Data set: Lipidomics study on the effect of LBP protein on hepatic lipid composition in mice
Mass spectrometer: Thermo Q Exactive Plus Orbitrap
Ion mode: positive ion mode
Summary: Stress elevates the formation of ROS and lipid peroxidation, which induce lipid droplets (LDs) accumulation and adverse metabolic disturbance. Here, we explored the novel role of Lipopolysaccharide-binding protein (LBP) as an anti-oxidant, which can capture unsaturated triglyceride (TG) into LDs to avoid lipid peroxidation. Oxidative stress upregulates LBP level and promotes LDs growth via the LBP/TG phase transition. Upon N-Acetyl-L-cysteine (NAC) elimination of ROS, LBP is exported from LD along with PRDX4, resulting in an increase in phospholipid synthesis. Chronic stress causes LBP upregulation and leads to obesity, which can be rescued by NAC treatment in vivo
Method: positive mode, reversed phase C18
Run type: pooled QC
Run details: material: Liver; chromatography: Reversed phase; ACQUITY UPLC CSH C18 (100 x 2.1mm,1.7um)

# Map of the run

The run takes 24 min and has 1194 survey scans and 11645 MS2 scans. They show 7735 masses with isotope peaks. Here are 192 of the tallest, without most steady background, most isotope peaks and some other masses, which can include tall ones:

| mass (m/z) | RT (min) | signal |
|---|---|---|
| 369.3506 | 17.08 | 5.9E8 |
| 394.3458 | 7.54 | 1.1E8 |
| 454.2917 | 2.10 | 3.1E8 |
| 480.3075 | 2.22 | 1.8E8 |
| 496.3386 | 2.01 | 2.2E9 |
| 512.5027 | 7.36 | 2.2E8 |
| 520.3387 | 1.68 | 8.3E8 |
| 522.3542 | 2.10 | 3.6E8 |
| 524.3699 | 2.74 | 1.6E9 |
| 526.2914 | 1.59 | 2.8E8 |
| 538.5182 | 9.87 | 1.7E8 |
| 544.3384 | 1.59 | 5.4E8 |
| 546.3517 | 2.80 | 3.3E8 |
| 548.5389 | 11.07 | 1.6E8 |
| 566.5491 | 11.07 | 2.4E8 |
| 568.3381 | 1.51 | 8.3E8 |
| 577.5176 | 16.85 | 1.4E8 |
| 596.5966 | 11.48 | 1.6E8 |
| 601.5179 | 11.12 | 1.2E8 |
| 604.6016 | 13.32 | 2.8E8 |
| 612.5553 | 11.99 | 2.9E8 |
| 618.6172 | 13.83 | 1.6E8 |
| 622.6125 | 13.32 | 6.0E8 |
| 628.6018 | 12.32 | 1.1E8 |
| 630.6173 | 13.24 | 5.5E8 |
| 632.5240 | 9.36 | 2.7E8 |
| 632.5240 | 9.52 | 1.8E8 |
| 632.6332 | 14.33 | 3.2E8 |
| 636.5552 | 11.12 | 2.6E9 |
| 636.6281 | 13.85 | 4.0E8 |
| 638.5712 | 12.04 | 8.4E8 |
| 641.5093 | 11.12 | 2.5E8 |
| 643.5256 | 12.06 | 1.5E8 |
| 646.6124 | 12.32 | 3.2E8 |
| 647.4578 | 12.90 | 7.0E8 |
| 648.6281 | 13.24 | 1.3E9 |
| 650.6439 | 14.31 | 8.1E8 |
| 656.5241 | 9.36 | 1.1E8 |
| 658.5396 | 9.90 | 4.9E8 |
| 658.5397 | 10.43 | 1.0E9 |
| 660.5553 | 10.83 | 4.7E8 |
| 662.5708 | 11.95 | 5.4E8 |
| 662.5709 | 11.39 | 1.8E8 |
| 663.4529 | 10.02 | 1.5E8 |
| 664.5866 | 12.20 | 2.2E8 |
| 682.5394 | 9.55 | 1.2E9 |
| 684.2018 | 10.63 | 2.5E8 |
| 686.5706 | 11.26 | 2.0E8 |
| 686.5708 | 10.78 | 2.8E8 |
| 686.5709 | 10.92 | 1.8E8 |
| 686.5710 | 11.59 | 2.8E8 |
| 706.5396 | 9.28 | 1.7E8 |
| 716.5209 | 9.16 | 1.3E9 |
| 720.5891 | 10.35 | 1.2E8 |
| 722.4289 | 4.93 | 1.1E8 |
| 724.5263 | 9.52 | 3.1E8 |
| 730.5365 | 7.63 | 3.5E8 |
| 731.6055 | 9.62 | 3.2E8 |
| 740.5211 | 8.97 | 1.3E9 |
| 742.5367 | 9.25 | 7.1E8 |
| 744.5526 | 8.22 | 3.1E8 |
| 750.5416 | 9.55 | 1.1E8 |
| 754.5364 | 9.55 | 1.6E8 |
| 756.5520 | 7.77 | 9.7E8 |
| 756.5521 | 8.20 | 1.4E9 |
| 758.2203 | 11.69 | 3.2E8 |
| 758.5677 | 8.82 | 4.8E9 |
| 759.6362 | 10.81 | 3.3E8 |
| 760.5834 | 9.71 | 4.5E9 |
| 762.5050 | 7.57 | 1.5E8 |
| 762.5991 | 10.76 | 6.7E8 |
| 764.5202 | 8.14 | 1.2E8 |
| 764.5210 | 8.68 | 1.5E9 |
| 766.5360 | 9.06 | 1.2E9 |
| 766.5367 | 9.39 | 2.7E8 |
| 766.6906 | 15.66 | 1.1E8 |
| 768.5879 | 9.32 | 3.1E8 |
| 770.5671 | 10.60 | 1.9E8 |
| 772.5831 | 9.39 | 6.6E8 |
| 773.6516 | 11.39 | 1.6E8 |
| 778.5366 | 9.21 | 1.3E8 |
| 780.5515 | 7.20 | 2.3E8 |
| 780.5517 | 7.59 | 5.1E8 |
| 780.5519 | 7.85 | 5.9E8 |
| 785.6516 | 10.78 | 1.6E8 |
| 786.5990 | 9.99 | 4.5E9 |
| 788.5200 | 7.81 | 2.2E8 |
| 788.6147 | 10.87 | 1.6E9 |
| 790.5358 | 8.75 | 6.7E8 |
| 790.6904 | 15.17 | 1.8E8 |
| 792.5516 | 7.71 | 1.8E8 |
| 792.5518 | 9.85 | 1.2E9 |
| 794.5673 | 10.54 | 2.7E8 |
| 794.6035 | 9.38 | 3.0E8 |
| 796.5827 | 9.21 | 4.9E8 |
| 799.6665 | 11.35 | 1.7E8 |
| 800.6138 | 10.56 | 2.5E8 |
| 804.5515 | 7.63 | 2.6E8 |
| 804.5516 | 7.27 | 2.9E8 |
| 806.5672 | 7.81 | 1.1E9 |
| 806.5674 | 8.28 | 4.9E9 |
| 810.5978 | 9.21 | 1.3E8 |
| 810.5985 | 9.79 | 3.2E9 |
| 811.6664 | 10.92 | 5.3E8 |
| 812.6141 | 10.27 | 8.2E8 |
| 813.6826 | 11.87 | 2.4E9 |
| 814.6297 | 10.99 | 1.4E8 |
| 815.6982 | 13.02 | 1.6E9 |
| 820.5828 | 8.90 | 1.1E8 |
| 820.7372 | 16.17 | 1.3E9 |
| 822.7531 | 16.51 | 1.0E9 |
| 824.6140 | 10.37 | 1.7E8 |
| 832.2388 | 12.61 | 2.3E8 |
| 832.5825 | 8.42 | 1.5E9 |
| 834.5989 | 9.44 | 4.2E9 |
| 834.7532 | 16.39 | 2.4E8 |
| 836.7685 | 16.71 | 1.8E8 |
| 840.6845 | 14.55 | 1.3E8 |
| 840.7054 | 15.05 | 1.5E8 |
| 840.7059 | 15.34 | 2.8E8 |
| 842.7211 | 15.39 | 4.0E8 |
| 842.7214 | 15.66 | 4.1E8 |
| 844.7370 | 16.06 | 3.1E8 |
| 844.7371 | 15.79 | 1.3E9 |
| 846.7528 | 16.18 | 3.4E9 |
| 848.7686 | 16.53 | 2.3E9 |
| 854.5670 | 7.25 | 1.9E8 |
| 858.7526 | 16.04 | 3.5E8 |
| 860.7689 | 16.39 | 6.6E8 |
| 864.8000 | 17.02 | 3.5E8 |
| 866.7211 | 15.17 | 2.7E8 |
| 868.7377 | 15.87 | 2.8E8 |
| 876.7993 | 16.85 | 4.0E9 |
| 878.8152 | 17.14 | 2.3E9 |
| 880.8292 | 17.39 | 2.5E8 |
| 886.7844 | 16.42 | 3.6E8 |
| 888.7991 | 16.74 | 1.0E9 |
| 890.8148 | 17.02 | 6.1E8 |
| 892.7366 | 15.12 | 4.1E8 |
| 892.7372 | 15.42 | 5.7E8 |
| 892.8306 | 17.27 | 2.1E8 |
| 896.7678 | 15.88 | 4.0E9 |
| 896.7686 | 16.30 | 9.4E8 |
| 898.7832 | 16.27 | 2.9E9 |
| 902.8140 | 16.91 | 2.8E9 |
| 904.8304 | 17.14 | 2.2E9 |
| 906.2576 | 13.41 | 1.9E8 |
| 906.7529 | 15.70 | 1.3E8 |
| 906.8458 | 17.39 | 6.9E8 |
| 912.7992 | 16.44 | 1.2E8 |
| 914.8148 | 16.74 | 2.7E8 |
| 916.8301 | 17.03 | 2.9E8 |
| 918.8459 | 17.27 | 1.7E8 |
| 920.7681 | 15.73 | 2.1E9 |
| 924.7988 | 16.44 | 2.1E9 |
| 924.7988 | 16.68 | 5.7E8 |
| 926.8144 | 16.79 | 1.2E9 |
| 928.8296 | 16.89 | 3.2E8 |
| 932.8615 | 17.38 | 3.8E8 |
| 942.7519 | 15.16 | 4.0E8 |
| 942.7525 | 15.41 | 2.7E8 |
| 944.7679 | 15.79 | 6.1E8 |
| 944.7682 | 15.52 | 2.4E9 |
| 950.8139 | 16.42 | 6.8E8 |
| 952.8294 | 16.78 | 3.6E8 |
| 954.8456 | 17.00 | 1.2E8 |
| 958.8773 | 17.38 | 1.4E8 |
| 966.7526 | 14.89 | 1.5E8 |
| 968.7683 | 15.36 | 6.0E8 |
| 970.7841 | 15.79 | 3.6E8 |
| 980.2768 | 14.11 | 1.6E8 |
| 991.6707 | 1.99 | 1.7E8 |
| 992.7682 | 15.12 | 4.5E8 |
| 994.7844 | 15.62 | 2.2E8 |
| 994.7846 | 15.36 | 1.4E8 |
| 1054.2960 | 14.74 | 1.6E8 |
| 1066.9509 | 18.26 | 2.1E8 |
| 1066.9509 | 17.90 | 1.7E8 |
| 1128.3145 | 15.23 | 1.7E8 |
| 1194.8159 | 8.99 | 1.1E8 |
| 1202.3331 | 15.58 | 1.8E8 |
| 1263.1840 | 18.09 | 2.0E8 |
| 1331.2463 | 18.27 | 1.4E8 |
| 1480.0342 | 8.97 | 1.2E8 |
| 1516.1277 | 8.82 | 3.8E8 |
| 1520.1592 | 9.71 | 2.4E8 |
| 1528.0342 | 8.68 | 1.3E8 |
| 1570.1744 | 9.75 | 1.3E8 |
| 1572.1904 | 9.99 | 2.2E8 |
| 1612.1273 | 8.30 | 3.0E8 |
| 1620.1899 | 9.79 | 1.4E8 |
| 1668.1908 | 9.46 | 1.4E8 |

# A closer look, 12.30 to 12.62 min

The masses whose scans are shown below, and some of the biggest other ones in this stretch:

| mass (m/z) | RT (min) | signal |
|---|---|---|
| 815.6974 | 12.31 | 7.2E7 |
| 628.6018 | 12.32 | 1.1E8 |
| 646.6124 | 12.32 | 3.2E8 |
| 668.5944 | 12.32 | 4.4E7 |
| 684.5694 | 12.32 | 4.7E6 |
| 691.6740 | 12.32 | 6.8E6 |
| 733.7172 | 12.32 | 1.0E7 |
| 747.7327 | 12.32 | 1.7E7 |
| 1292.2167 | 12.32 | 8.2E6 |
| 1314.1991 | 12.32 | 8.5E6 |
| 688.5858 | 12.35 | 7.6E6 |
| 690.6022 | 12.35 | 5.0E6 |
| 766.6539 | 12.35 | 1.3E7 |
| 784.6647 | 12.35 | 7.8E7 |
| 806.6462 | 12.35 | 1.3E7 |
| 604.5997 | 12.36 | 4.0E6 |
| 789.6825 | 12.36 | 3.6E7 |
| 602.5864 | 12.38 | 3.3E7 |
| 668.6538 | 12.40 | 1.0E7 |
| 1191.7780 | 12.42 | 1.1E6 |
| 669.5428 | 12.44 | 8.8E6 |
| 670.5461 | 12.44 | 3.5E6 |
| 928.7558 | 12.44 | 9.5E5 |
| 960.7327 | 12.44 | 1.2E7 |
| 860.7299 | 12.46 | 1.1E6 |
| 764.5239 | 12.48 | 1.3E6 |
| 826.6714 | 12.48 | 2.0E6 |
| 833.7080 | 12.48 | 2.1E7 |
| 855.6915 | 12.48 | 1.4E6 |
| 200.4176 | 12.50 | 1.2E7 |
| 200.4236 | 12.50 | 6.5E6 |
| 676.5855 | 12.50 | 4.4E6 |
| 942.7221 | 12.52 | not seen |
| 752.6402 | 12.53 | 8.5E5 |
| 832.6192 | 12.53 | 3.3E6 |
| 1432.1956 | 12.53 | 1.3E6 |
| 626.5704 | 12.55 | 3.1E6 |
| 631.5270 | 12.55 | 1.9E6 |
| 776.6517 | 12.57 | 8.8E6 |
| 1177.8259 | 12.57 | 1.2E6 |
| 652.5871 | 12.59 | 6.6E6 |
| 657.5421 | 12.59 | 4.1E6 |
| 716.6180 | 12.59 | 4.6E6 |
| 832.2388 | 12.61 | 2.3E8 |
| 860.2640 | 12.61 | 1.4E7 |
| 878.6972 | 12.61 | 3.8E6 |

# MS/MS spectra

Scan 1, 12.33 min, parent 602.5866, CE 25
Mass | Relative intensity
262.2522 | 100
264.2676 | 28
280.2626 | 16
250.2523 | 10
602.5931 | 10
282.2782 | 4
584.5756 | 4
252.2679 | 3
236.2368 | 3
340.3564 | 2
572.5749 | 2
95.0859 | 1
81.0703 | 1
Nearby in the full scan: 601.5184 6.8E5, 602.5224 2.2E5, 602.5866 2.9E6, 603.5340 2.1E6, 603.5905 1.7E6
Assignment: Ion formula C40H76NO2+; adduct and structure open.

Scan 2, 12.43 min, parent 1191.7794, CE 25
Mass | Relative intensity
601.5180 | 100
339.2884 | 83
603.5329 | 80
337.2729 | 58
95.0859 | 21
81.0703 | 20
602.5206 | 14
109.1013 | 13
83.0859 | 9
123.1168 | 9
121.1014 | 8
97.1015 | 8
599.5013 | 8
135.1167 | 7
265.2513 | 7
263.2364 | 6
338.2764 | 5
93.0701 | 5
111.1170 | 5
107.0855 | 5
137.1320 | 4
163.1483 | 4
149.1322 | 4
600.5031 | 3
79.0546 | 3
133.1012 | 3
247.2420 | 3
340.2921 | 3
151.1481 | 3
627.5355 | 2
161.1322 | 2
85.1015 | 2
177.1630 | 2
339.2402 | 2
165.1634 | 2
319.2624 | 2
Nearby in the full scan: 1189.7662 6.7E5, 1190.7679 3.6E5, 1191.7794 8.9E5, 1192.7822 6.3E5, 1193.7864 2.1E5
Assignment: Ion formula C63H117O16P2+; adduct and structure open. Estimated probability 0.92. Class: Glycerophospholipids.
Peaks: 81.0703 = C6H9+; 83.0859 = C6H11+; 93.0701 = C7H9+; 95.0859 = C7H11+; 97.1015 = C7H13+; 107.0855 = C8H11+; 109.1013 = C8H13+; 111.1170 = C8H15+; 121.1014 = C9H13+; 123.1168 = C9H15+; 135.1167 = C10H15+; 137.1320 = C10H17+; 149.1322 = C11H17+; 163.1483 = C12H19+; 263.2364 = C18H31O+; 337.2729 = C21H37O3+; 339.2884 = C21H39O3+

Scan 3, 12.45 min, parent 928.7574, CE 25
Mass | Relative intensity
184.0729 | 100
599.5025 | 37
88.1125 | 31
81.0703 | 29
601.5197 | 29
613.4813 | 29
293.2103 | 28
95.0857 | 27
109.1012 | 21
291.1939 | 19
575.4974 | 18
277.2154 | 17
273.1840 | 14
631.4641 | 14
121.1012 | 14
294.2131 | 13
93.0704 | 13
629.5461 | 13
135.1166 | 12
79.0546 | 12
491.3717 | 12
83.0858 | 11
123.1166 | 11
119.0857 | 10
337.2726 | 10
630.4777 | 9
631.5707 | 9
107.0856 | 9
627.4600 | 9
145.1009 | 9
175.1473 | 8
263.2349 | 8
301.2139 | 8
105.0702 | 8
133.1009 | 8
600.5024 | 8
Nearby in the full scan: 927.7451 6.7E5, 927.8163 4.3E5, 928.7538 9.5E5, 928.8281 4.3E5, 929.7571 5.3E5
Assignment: Low-mass fragments fit 145.1009 C11H13+, 135.1166 C10H15+, 133.1009 C10H13+, 123.1166 C9H15+, 121.1012 C9H13+, 119.0857 C9H11+, 109.1012 C8H13+, 107.0856 C8H11+, 105.0702 C8H9+, 95.0857 C7H11+, 93.0704 C7H9+, 88.1125 C5H14N+, 83.0858 C6H11+, 81.0703 C6H9+, 79.0546 C6H7+.

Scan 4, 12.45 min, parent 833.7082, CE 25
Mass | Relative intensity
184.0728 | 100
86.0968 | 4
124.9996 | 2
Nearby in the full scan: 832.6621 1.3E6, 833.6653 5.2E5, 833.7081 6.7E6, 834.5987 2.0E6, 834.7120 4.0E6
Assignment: Likely the lipid SM 42:0;O3 (C47H97N2O7P, [M+H]+). Estimated probability 0.86.
Peaks: 86.0968 = C5H12N+; 184.0728 = C5H15NO4P+

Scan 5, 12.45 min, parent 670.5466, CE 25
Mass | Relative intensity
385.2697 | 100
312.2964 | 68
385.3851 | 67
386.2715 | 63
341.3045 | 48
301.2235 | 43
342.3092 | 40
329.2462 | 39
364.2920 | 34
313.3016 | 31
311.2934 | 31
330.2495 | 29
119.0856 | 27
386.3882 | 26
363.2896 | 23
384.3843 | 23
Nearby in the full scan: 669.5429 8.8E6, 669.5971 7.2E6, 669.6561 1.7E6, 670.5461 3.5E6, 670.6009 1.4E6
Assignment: Best ion formula, uncertain: C43H73O5+. What was isolated is the M+1 isotope of that ion.

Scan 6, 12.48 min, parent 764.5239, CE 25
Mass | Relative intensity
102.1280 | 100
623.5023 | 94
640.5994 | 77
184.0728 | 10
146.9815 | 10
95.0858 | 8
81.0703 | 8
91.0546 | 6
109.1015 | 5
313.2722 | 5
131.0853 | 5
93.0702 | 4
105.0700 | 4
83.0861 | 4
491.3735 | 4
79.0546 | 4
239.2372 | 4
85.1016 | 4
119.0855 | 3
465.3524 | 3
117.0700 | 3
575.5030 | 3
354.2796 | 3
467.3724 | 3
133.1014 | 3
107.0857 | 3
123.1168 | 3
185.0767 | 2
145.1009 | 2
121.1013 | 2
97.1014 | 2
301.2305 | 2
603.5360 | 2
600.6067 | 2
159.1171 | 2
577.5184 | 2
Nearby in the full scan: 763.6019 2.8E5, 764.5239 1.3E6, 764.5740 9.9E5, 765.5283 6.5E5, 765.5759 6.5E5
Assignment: Ion formula C43H75NO8P+; adduct and structure open.

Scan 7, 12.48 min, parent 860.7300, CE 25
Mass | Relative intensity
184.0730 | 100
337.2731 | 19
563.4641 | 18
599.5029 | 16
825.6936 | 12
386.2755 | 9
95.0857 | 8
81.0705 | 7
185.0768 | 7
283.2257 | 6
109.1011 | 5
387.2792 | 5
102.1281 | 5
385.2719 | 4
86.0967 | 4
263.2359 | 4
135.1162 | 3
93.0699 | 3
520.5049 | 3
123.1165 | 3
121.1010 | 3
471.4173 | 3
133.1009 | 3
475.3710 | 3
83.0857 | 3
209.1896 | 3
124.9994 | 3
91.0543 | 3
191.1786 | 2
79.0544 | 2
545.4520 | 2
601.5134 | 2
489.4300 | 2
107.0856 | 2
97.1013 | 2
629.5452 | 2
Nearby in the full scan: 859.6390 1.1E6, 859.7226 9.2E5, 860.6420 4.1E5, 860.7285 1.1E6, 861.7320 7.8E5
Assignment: Neutral losses: H2O + NH3 to 825.6936. Low-mass fragments fit 109.1011 C8H13+, 95.0857 C7H11+, 81.0705 C6H9+.

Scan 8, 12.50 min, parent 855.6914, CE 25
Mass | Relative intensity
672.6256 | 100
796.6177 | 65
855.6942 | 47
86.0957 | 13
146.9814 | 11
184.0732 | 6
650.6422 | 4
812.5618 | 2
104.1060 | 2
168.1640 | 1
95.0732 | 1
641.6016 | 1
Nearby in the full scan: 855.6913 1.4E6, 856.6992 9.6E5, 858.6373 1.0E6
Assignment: Comes out with scan 4, and the two masses fit one molecule, C47H97N2O7P, as [M+H]+ there and [M+Na]+ here. Likely the lipid SM 42:0;O3 (C47H97N2O7P, [M+Na]+). This ion alone may not settle the call. Estimated probability 0.77.
Peaks: 86.0957 = C5H12N+; 672.6256 = C42H83NNaO3+; 796.6177 = C44H88NNaO7P+ (loss of C3H9N); 855.6942 = C47H97N2NaO7P+ (precursor)

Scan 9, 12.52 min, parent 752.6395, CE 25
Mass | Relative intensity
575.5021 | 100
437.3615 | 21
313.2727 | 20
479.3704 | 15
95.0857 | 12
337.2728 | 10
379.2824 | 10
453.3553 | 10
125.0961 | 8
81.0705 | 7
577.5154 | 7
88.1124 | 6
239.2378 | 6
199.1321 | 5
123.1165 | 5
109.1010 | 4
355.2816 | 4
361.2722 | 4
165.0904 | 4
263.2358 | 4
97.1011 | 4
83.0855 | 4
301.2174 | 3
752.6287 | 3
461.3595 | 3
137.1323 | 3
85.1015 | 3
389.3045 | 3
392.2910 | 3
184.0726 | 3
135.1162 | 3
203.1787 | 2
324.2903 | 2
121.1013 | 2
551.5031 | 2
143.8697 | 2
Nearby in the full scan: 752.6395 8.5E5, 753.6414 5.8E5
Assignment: Low-mass fragments fit 125.0961 C8H13O+, 95.0857 C7H11+, 88.1124 C5H14N+, 81.0705 C6H9+.

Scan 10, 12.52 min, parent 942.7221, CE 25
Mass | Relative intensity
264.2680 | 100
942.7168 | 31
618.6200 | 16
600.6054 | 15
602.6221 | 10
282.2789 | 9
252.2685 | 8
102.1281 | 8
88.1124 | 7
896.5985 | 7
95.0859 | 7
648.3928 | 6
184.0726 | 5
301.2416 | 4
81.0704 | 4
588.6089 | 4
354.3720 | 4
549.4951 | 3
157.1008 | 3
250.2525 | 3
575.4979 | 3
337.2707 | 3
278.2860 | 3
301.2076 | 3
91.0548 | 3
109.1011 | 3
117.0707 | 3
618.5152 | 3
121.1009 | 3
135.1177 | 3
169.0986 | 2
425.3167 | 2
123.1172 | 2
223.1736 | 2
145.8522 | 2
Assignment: Tentatively the lipid Hex2Cer 41:1;O2 (C53H101NO13, [M+H-H2O]+). Estimated probability 0.69.
Peaks: 81.0704 = C6H9+; 88.1124 = C5H14N+; 95.0859 = C7H11+; 102.1281 = C6H16N+; 252.2685 = C17H34N+; 264.2680 = C18H34N+; 282.2789 = C18H36NO+; 602.6221 = C41H80NO+; 618.6200 = C41H80NO2+; 942.7168 = C53H100NO12+ (precursor)

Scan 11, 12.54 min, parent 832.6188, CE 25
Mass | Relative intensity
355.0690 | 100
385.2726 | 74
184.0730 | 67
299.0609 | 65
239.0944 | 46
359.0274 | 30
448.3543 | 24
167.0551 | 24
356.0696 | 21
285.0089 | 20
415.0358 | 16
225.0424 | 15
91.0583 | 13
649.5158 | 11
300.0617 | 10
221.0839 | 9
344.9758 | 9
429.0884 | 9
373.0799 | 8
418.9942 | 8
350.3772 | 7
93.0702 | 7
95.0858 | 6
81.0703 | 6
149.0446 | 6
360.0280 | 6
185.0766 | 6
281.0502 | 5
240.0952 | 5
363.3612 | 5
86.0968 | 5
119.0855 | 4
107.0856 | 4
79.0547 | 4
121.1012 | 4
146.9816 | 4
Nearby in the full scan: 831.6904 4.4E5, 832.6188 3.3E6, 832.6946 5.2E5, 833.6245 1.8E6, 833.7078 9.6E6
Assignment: Ion formula C49H87NO7P+; adduct and structure open.

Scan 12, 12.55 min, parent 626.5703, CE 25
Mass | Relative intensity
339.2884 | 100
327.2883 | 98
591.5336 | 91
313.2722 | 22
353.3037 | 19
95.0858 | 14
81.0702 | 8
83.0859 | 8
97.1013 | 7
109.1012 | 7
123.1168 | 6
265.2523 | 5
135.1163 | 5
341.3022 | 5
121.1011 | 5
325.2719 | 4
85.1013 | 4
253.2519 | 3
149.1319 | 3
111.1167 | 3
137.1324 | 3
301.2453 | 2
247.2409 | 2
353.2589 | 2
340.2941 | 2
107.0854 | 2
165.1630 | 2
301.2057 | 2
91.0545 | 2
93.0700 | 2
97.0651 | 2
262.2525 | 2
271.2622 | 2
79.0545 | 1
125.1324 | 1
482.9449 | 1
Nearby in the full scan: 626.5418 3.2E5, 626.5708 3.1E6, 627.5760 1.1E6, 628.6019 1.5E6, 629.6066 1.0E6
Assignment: DG 17:0_18:1, C38H72O5, [M+NH4]+; diacylglycerol by its class-specific fragments.
Peaks: 81.0702 = C6H9+; 83.0859 = C6H11+; 95.0858 = C7H11+; 97.1013 = C7H13+; 109.1012 = C8H13+; 121.1011 = C9H13+; 123.1168 = C9H15+; 135.1163 = C10H15+; 265.2523 = C18H33O+; 591.5336 = C38H71O4+ (loss of H2O + NH3)

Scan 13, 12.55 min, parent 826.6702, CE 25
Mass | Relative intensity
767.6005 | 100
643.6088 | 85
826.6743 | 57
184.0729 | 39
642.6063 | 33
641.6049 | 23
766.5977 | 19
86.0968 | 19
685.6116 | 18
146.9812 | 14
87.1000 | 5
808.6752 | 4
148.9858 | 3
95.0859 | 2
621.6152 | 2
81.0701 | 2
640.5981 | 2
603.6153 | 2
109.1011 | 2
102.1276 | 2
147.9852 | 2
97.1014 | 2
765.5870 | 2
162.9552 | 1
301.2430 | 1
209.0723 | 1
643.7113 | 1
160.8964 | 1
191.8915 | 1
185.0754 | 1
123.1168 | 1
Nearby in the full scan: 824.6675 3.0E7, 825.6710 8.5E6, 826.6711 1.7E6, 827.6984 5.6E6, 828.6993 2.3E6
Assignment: Neutral losses: C3H9N to 767.6005. Low-mass fragments fit 86.0968 C5H12N+.

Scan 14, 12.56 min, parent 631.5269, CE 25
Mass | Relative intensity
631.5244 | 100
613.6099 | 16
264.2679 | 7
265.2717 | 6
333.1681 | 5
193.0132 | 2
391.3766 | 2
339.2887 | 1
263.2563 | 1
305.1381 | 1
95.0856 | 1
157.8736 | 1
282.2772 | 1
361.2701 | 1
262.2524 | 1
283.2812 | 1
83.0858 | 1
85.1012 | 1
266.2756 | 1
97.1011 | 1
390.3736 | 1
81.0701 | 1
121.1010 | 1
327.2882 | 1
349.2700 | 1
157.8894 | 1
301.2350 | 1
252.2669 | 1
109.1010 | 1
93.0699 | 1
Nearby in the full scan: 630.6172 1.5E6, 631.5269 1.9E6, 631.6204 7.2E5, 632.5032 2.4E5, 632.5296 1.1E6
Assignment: Appears at about the same time as scan 12, and together they fit one molecule, C38H72O5, as [M+NH4]+ there and [M+Na]+ here. Without that clue: Low-mass fragments fit 97.1011 C7H13+, 95.0856 C7H11+, 85.1012 C6H13+, 83.0858 C6H11+.

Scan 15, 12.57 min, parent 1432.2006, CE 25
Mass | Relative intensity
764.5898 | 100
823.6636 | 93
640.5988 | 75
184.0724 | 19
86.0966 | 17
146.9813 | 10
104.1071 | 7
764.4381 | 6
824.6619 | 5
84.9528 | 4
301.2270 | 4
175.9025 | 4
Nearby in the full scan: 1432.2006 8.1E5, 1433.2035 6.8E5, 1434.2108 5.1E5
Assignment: Low-mass fragments fit 104.1071 C5H14NO+, 86.0966 C5H12N+.

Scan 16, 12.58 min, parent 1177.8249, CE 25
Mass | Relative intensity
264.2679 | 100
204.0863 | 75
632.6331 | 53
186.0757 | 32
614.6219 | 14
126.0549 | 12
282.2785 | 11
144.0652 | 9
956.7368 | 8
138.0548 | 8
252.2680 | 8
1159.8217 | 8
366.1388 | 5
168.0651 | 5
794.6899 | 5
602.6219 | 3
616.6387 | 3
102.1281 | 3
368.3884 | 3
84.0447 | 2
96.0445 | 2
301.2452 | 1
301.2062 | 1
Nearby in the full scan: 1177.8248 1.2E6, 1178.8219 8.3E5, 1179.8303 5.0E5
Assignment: [M+H]+ of C62H116N2O18; a weak lead is CCCCCCCCCCCCCC=CC(O)C(COC1OC(CO)C(OC2OC(CO)C(O)C(OC3OC(CO)C(O)C(O)C3NC(C)=O)C2O)C(O)C1O)NC(=O)CCCCCCCCCCCCCCCCCCCCCCC or something close to it. Estimated probability 0.53. Class: Sphingolipids.
Possible structures for C62H116N2O18 [M+H]+ (probability): CCCCCCCCCCCCCC=CC(O)C(COC1OC(CO)C(OC2OC(CO)C(O)C(OC3OC(CO)C(O)C(O)C3NC(C)=O)C2O)C(O)C1O)NC(=O)CCCCCCCCCCCCCCCCCCCCCCC: 0.21; GA2 d18:1/24:0, CCCCCCCCCCCCCC=CC(O)C(COC1OC(CO)C(OC2OC(CO)C(OC3OC(CO)C(O)C(O)C3NC(C)=O)C(O)C2O)C(O)C1O)NC(=O)CCCCCCCCCCCCCCCCCCCCCCC: 0.11; not listed: 0.68
Peaks: 126.0549 = C6H8NO2+; 138.0548 = C7H8NO2+; 144.0652 = C6H10NO3+; 168.0651 = C8H10NO3+; 186.0757 = C8H12NO4+; 204.0863 = C8H14NO5+; 252.2680 = C17H34N+; 264.2679 = C18H34N+; 282.2785 = C18H36NO+; 366.1388 = C14H24NO10+; 794.6899 = C48H92NO7+; 1159.8217 = C62H115N2O17+ (loss of H2O)

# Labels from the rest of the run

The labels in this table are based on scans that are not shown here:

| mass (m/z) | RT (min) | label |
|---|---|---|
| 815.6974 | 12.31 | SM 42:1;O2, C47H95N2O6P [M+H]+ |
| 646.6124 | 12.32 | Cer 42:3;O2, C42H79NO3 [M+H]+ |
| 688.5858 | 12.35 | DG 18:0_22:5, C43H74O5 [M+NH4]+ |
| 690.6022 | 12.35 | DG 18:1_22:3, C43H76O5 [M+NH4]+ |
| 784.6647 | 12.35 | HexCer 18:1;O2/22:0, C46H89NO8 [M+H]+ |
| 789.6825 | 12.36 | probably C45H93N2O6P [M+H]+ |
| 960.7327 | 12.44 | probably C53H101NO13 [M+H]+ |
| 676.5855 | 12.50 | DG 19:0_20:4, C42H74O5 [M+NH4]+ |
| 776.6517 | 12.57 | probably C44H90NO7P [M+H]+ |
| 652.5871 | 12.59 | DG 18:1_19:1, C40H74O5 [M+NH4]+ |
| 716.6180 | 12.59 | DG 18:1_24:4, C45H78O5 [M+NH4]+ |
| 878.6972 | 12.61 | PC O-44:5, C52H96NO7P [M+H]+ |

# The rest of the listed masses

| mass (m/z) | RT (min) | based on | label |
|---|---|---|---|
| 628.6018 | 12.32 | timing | probably [M+H-H2O]+ of the molecule that gives 646.6124 (Cer 42:3;O2) |
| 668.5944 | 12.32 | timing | probably [M+Na]+ of the molecule that gives 646.6124 (Cer 42:3;O2) |
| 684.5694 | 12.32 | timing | probably [M+K]+ of the molecule that gives 646.6124 (Cer 42:3;O2) |
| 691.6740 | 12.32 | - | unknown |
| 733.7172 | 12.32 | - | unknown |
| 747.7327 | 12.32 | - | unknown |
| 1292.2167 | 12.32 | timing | probably [2M+H]+ of the molecule that gives 646.6124 (Cer 42:3;O2) |
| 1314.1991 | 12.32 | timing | probably [2M+Na]+ of the molecule that gives 646.6124 (Cer 42:3;O2) |
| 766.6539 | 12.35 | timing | probably [M+H-H2O]+ of the molecule that gives 784.6647 (HexCer 18:1;O2/22:0) |
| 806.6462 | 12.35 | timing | probably [M+Na]+ of the molecule that gives 784.6647 (HexCer 18:1;O2/22:0) |
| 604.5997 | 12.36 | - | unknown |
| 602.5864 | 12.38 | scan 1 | probably C40H76NO2+ |
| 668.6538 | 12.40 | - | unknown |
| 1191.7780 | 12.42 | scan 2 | C63H117O16P2+ |
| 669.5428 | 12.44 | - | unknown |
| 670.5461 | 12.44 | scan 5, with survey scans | probably an isotope peak of 669.5428 |
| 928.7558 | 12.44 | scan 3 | unknown |
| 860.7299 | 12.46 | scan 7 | unknown |
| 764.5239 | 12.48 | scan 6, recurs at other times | probably C43H75NO8P+ (perhaps background, or a peak's tail) |
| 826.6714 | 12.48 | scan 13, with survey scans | probably an isotope peak of 823.6641 |
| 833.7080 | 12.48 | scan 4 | likely SM 42:0;O3, C47H97N2O7P [M+H]+ |
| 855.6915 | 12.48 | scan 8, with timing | probably [M+Na]+ of the molecule that gives 833.7080 (likely SM 42:0;O3) |
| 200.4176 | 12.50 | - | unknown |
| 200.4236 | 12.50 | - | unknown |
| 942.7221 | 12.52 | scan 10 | tentatively Hex2Cer 41:1;O2, C53H101NO13 [M+H-H2O]+ (not in the survey scan, so doubtful) |
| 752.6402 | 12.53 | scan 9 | unknown |
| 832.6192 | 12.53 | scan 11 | probably C49H87NO7P+ |
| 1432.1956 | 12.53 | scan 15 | unknown |
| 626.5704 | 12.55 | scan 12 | DG 17:0_18:1, C38H72O5 [M+NH4]+ |
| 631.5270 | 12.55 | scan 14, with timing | probably [M+Na]+ of the molecule that gives 626.5704 (DG 17:0_18:1) |
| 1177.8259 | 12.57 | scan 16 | tentatively CCCCCCCCCCCCCC=CC(O)C(COC1OC(CO)C(OC2OC(CO)C(O)C(OC3OC(CO)C(O)C(O)C3NC(C)=O)C2O)C(O)C1O)NC(=O)CCCCCCCCCCCCCCCCCCCCCCC or an isomer, C62H116N2O18 [M+H]+ |
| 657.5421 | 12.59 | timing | probably [M+Na]+ of the molecule that gives 652.5871 (DG 18:1_19:1) |
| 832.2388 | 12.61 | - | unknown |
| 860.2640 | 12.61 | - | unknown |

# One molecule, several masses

- At 12.32 min, 6 masses probably come from one molecule, Cer 42:3;O2 (C42H79NO3): 646.6124 [M+H]+, 668.5944 [M+Na]+, 684.5694 [M+K]+, 628.6018 [M+H-H2O]+, 1292.2167 [2M+H]+ and 1314.1991 [2M+Na]+.
- At 12.35 min, 3 masses probably come from one molecule, HexCer 18:1;O2/22:0 (C46H89NO8): 784.6647 [M+H]+, 806.6462 [M+Na]+ and 766.6539 [M+H-H2O]+.
- At 12.48 min, 2 masses probably come from one molecule, likely SM 42:0;O3 (C47H97N2O7P): 833.7080 [M+H]+ and 855.6915 [M+Na]+.
- At 12.55 min, 2 masses probably come from one molecule, DG 17:0_18:1 (C38H72O5): 626.5704 [M+NH4]+ and 631.5270 [M+Na]+.
- At 12.59 min, 2 masses probably come from one molecule, DG 18:1_19:1 (C40H74O5): 652.5871 [M+NH4]+ and 657.5421 [M+Na]+.